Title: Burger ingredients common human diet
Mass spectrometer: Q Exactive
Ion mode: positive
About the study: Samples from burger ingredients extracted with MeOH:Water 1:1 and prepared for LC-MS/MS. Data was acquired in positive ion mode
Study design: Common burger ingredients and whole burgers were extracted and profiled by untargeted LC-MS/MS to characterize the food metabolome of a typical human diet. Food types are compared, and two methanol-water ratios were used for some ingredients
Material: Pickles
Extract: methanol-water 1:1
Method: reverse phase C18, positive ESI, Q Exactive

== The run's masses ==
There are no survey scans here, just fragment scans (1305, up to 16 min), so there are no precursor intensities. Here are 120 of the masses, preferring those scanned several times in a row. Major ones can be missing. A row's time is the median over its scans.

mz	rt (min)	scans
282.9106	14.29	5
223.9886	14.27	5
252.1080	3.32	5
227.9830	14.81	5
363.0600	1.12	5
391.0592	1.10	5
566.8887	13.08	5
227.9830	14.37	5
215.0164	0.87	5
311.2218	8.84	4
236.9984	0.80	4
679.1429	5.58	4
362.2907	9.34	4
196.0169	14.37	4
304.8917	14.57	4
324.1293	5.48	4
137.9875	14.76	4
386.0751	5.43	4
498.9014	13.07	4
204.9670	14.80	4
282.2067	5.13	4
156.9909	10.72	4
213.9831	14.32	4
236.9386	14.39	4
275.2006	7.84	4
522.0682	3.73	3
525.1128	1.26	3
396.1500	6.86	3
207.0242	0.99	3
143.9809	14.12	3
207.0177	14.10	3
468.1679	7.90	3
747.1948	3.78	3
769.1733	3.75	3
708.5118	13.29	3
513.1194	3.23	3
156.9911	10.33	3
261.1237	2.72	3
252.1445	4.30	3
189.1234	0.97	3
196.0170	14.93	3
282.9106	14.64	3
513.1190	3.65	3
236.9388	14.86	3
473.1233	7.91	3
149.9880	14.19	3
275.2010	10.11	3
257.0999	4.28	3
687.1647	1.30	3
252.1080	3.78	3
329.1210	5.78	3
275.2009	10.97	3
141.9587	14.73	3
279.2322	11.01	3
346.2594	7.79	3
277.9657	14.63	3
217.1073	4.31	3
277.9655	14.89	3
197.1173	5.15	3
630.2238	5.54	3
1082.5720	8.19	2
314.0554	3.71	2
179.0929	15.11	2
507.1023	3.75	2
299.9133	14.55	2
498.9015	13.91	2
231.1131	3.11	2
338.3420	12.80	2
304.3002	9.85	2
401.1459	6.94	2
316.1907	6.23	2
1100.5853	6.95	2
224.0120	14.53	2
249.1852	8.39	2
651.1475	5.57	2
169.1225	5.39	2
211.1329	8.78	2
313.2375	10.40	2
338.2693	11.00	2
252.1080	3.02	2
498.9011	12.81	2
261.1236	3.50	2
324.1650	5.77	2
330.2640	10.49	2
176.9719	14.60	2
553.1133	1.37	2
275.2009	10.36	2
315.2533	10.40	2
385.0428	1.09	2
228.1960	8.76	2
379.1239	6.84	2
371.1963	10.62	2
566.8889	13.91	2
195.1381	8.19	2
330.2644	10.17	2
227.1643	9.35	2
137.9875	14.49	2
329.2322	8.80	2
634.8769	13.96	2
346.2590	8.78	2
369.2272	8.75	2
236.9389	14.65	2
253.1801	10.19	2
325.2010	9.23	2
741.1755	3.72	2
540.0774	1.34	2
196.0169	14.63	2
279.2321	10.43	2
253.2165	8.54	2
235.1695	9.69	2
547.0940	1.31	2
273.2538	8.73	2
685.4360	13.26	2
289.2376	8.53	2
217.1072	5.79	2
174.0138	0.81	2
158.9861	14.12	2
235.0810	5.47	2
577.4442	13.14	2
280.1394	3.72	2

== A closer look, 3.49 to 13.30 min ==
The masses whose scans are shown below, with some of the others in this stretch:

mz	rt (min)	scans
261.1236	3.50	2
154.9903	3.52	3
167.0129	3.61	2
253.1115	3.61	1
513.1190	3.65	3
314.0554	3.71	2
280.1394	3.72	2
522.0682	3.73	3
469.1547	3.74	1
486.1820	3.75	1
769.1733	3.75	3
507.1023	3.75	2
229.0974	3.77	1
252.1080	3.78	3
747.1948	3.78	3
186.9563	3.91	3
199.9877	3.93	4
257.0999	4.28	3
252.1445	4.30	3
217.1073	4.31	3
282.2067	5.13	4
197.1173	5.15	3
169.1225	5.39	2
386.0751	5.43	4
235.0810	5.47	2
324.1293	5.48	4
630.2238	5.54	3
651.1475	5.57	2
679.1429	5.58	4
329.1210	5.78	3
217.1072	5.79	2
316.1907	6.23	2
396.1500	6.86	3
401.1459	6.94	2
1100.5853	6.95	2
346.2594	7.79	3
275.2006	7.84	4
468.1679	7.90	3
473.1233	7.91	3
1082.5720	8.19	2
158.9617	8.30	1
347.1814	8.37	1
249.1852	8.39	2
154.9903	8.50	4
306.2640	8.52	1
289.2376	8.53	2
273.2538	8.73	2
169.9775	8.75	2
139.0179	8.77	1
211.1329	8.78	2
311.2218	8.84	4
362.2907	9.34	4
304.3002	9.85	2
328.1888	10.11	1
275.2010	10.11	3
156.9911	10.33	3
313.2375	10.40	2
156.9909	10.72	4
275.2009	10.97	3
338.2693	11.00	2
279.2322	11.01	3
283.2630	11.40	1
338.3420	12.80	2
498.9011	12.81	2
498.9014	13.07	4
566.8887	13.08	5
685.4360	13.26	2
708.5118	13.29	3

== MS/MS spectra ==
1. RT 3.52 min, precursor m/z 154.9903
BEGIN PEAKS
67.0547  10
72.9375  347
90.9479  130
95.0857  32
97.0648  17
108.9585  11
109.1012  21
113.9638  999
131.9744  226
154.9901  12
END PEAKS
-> Reads as inorganic or metal-containing ion. Estimated probability 0.80.

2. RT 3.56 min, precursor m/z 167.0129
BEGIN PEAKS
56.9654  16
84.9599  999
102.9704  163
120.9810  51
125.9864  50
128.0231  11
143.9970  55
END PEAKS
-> Reads as calcium adduct ion (CaC5H7N2O2+). Estimated probability 0.89.

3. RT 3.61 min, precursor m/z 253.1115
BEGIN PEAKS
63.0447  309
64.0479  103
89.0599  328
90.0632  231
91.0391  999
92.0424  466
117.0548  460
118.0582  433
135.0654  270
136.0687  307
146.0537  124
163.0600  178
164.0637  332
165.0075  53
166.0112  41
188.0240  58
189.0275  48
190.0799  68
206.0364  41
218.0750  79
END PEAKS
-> Tentatively 2-[2-(2-hydroxypropanoyloxy)propanoyloxy]propanoic acid, CC(O)C(=O)OC(C)C(=O)OC(C)C(=O)O (C9H14O7, [M+NH4]+). What was isolated is the M+1 isotope of that ion. Estimated probability 0.67.

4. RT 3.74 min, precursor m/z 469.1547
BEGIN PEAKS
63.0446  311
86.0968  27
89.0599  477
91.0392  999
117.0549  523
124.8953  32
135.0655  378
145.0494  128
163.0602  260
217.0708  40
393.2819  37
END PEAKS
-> Losses from the precursor: C12H20O10 to 145.0494. Fragments: 135.0655 C5H11O4+, 117.0549 C5H9O3+, 91.0392 C3H7O3+, 89.0599 C4H9O2+. Ion C18H29O14+, likely [M+H]+ of C18H28O14; structure open. Estimated probability 0.81.
Candidates, with the chance of each: CC(O)C(=O)OC(C)C(=O)OC(C)C(=O)OC(C)C(=O)OC(C)C(=O)OC(C)C(O)(O)O as [M+H]+ (in silico): 17%; 2-[2-(2-hydroxypropanoyloxy)propanoyloxy]propanoic acid, CC(O)C(=O)OC(C)C(=O)OC(C)C(=O)O as [2M+H]+: 7%; other: 76%

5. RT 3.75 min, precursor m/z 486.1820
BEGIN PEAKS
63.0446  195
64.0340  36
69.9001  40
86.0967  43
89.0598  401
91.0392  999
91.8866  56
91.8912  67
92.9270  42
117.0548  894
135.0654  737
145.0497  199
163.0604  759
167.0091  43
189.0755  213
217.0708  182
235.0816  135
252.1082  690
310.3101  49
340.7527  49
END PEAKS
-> Comes out with scan 4, and together they fit one molecule, C18H28O14, as [M+H]+ there and [M+NH4]+ here. So this ion is probably C18H32NO14+.

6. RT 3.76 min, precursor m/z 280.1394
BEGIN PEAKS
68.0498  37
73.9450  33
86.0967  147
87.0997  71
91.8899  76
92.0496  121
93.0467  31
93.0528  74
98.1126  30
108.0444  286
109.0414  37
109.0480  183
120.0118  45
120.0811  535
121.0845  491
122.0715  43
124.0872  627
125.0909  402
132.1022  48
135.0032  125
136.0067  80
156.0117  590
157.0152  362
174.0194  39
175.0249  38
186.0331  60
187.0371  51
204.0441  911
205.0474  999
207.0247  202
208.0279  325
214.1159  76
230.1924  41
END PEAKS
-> Small ions: 124.0872 C6H10N3+, 86.0967 C5H12N+.

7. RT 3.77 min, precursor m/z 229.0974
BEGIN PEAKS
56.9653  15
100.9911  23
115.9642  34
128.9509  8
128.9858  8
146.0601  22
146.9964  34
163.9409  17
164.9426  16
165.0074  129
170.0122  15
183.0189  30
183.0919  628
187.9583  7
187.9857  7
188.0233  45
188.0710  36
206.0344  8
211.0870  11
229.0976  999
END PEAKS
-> Losses from the precursor: CH2O2 to 183.0919. Ion C13H13N2O2+, likely [M+H]+ of C13H12N2O2; structure open. This scan alone may not settle the call. Estimated probability 0.70.

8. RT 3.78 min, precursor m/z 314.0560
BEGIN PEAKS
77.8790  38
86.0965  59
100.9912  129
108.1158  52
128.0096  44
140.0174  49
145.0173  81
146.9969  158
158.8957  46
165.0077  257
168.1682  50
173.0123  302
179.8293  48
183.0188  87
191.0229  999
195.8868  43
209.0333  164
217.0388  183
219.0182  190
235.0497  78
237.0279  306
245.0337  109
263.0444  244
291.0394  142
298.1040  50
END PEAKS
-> Reads as metal adduct ion. Estimated probability 0.60.

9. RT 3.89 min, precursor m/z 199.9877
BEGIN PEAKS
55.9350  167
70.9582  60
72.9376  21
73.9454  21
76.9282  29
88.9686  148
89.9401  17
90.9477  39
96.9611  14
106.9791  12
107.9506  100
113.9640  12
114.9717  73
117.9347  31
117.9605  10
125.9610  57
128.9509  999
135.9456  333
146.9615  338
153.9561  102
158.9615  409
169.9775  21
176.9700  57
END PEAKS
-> Reads as inorganic or metal-containing ion. Estimated probability 0.80.

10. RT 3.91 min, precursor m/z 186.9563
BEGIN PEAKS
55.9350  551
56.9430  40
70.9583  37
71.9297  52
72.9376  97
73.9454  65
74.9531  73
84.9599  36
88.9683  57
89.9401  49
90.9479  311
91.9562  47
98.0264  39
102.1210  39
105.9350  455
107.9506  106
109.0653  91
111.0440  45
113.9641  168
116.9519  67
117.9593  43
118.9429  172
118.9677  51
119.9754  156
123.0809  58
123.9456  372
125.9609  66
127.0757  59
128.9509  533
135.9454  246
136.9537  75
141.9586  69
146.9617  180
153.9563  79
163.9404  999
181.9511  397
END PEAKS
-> Reads as inorganic or metal-containing ion. Estimated probability 0.80.

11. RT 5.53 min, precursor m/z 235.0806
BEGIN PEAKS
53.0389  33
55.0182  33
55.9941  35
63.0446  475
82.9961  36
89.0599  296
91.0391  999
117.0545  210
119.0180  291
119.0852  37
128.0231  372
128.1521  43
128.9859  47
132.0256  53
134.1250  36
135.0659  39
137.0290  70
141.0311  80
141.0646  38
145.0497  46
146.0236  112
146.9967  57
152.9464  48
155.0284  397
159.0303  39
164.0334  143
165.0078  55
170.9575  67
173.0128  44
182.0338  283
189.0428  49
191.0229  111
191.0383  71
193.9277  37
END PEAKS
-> Ion C9H15O7+, likely [M+H]+ of C9H14O7; structure open. This scan alone may not settle the call. Estimated probability 0.86.
Candidates for C9H14O7 [M+H]+, with the chance of each: 2-[2-(2-hydroxypropanoyloxy)propanoyloxy]propanoic acid, CC(O)C(=O)OC(C)C(=O)OC(C)C(=O)O: 44%; CC(O)C(=O)OC(=O)C(C)OC(=O)C(C)O: 4%; COC(=O)COC(=O)C(C)OC(=O)C(C)O: 3%; other: 49%

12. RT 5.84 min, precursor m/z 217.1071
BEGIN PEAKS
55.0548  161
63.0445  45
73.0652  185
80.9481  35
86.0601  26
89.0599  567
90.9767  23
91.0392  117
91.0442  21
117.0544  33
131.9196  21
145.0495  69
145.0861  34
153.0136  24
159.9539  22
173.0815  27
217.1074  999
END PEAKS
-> Losses from the precursor: C6H10O5 to 55.0548. Formula candidates: C10H17O5+ 0.89. Top candidate: [M+H]+ of C10H16O5. Under C10H17O5+: fragment formulas: 89.0599 C4H9O2+, 73.0652 C4H9O+.

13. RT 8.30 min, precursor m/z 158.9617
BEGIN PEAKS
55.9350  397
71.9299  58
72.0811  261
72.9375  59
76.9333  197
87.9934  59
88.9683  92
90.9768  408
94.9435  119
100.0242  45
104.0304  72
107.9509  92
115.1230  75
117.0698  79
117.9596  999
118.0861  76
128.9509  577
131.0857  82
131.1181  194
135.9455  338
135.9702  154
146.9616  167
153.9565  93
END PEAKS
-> Reads as salt cluster ion. Estimated probability 0.80.

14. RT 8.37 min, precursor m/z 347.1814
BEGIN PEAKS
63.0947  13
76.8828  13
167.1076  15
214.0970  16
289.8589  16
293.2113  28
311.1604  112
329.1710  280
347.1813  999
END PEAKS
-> Losses from the precursor: H2O to 329.1710, 2 H2O to 311.1604. Peaks explained: 329.1710 C15H25N2O6+, 311.1604 C15H23N2O5+. Ion formula probably C15H27N2O7+. Estimated probability 0.72.
Candidates for C15H26N2O7 [M+H]+, with the chance of each: CCC(CC)C(=O)NCC(O)C(O)C1OC(C(=O)O)=CC(O)C1N: 4%; CCCN(C)C(=O)C1=CC(O)C(NC(C)=O)C(C(O)C(O)CO)O1: 4%; COC1=C(NC(CO)CCC(=O)NCCO)CC(O)(CO)CC1=O (in silico): 3%; other: 89%

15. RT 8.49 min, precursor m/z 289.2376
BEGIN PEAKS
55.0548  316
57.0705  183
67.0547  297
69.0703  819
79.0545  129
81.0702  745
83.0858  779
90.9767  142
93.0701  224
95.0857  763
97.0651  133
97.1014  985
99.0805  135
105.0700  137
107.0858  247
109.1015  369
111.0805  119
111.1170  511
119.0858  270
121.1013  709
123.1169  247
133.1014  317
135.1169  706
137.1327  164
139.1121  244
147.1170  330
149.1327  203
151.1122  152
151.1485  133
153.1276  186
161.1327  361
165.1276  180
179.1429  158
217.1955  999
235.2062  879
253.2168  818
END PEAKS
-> Losses from the precursor: 2 H2O to 253.2168, 3 H2O to 235.2062. Peaks explained: 253.2168 C16H29O2+, 235.2062 C16H27O+, 217.1955 C16H25+, 97.1014 C7H13+, 83.0858 C6H11+, 69.0703 C5H9+. Ion C16H33O4+, likely [M+H]+ of C16H32O4; structure open. Estimated probability 1.00. Class: Fatty Acyls.
Candidates for C16H32O4 [M+H]+, with the chance of each: 10,16-dihydroxyhexadecanoic acid, O=C(O)CCCCCCCCC(O)CCCCCCO: 13%; 9,16-dihydroxy-palmitic acid, O=C(O)CCCCCCCC(O)CCCCCCCO: 5%; 11,16-dihydroxyhexadecanoic acid, O=C(O)CCCCCCCCCC(O)CCCCCO: 3%; other: 79%

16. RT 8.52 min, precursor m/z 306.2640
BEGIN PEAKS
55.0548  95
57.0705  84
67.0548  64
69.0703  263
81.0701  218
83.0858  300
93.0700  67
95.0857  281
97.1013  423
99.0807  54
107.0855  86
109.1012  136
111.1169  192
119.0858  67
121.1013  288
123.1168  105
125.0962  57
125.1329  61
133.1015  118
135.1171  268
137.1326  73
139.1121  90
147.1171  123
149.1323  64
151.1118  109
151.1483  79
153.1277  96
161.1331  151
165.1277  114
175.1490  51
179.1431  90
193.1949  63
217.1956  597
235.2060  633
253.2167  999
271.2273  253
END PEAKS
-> Comes out with scan 15, and the two masses fit one molecule, C16H32O4, as [M+H]+ there and [M+NH4]+ here. Losses from the precursor: H2O + NH3 to 271.2273. Assigned product ions: 253.2167 C16H29O2+, 235.2060 C16H27O+. Tentatively 8,16-dihydroxyhexadecanoic acid, O=C(O)CCCCCCC(O)CCCCCCCCO or a related isomer (C16H32O4, [M+NH4]+). Estimated probability 0.51. Class: Fatty Acyls.

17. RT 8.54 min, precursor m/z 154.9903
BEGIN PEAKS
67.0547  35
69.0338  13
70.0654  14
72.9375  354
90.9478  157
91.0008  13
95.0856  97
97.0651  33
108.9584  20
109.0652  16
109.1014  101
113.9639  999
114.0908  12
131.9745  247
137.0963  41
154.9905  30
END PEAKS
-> Reads as inorganic or metal-containing ion. Estimated probability 0.80.

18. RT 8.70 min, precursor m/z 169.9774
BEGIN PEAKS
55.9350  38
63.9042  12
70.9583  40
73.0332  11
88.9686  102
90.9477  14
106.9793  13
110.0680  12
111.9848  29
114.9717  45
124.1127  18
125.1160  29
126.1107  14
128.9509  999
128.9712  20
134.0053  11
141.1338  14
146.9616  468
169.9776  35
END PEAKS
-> Reads as inorganic or metal-containing ion. Estimated probability 0.80.

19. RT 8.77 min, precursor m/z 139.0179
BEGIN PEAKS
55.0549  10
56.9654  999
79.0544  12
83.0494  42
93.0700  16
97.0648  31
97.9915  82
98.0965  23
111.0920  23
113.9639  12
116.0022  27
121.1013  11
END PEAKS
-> Reads as calcium adduct ion (CaC4H7N2O+). This scan alone may not settle the call. Estimated probability 0.90.

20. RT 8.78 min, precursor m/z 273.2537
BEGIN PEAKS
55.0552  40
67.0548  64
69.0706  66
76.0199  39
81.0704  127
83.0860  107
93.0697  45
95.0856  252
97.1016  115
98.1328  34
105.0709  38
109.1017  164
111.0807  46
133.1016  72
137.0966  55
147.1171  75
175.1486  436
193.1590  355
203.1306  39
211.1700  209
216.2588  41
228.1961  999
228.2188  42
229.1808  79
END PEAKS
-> Losses from the precursor: C2H7N to 228.1961. Small ions: 97.1016 C7H13+, 95.0856 C7H11+, 83.0860 C6H11+, 67.0548 C5H7+. Formula candidates: C15H33N2O2+ 0.30.

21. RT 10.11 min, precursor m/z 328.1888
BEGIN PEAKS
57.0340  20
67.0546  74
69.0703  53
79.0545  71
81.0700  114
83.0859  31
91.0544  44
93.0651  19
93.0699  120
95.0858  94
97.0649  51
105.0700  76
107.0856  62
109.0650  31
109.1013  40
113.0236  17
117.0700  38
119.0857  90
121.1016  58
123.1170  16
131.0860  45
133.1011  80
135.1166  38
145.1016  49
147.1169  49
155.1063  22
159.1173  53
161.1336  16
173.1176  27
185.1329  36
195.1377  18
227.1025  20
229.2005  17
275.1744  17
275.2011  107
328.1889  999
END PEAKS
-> Small ions: 133.1011 C10H13+, 119.0857 C9H11+, 95.0858 C7H11+, 93.0699 C7H9+, 81.0700 C6H9+.

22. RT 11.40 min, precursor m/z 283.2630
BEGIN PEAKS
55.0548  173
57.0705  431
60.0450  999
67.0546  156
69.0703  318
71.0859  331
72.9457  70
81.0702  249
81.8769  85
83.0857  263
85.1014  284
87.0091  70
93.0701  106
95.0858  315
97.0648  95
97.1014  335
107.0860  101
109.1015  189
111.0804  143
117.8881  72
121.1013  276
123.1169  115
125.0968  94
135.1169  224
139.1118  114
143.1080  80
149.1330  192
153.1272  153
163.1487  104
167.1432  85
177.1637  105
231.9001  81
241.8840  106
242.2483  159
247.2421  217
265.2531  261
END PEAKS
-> Losses from the precursor: H2O to 265.2531, 2 H2O to 247.2421. Fragments: 97.1014 C7H13+, 57.0705 C4H9+. The ion is C18H35O2+. Estimated probability 1.00.

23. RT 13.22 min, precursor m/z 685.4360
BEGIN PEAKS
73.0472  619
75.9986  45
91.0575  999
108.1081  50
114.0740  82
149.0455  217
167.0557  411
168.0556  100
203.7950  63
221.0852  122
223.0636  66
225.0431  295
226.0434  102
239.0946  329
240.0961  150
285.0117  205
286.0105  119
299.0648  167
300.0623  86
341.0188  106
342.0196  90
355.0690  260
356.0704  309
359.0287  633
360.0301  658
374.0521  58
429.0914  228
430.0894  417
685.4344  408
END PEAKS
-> The ion is C42H63NaO4P+. Another ion of the same compound would help confirm this.

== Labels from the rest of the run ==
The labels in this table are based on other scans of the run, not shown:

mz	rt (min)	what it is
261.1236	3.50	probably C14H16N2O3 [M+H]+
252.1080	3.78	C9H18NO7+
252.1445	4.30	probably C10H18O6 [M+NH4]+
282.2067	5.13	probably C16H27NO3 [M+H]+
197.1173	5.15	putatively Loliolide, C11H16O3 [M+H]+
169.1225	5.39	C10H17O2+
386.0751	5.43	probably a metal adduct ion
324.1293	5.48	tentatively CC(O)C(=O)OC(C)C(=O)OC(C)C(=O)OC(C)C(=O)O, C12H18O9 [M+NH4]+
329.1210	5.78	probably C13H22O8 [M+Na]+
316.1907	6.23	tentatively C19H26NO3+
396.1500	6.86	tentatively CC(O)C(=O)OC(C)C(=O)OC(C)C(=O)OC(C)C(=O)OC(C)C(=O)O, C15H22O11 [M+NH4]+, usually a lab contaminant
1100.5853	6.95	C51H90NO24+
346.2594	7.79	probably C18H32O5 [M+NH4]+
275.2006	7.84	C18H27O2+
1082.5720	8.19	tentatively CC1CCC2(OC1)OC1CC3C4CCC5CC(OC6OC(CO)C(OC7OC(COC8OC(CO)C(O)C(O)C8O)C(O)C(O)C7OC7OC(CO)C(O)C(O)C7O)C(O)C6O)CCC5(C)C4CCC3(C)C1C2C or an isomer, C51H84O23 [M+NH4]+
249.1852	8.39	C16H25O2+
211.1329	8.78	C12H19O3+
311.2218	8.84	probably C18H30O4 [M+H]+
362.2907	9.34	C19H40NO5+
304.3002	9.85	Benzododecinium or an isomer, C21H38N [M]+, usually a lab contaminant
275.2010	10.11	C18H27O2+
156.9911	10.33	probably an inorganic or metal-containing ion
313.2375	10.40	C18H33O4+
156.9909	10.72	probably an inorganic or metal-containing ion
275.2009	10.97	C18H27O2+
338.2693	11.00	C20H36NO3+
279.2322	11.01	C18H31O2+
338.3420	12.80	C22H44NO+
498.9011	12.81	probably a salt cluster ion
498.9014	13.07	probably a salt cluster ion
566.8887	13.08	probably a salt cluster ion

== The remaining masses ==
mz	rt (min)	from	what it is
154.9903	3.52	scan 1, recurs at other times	probably an inorganic or metal-containing ion (perhaps background, or a peak's tail)
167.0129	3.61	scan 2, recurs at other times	probably a calcium adduct ion (perhaps background, or a peak's tail)
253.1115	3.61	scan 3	perhaps an isotope peak of C9H18NO7+
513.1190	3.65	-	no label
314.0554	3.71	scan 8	probably a metal adduct ion
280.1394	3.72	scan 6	no label
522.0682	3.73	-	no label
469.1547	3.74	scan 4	probably C18H28O14 [M+H]+
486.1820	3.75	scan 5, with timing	probably [M+NH4]+ of the molecule that gives 469.1547 (C18H28O14)
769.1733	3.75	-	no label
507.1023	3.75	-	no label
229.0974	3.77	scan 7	probably C13H12N2O2 [M+H]+
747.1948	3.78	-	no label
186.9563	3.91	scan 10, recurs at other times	probably an inorganic or metal-containing ion (perhaps background, or a peak's tail)
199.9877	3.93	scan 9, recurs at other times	probably an inorganic or metal-containing ion (perhaps background, or a peak's tail)
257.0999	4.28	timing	probably [M+Na]+ of the molecule that gives 252.1445 (C10H18O6)
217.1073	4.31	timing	probably [M+H-H2O]+ of the molecule that gives 252.1445 (C10H18O6)
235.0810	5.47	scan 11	probably C9H14O7 [M+H]+
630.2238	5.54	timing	probably [2M+NH4]+ of the molecule that gives 324.1293 (tentatively CC(O)C(=O)OC(C)C(=O)OC(C)C(=O)OC(C)C(=O)O)
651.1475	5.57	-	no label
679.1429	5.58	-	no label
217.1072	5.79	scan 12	no label
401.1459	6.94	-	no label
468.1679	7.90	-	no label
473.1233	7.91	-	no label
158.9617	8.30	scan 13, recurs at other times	probably a salt cluster ion (perhaps background, or a peak's tail)
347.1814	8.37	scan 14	tentatively C15H27N2O7+
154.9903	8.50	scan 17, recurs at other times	probably an inorganic or metal-containing ion (perhaps background, or a peak's tail)
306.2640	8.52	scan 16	tentatively 8,16-dihydroxyhexadecanoic acid or an isomer, C16H32O4 [M+NH4]+
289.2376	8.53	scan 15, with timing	probably [M+H]+ of the molecule that gives 306.2640 (tentatively 8,16-dihydroxyhexadecanoic acid or an isomer)
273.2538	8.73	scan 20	no label
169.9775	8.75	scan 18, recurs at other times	probably an inorganic or metal-containing ion (perhaps background, or a peak's tail)
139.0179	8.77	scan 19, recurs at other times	probably a calcium adduct ion (perhaps background, or a peak's tail)
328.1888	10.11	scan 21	no label
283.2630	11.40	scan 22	C18H35O2+
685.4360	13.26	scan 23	probably C42H63NaO4P+
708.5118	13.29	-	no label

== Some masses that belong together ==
- At 3.74 min, 2 masses probably come from one molecule, C18H28O14: 469.1547 [M+H]+ and 486.1820 [M+NH4]+.
- At 4.30 min, 3 masses probably come from one molecule, C10H18O6: 252.1445 [M+NH4]+, 257.0999 [M+Na]+ and 217.1073 [M+H-H2O]+.
- At 5.48 min, 2 masses probably come from one molecule, tentatively CC(O)C(=O)OC(C)C(=O)OC(C)C(=O)OC(C)C(=O)O (C12H18O9): 324.1293 [M+NH4]+ and 630.2238 [2M+NH4]+.
- At 8.52 min, 2 masses probably come from one molecule, tentatively 8,16-dihydroxyhexadecanoic acid or an isomer (C16H32O4): 306.2640 [M+NH4]+ and 289.2376 [M+H]+.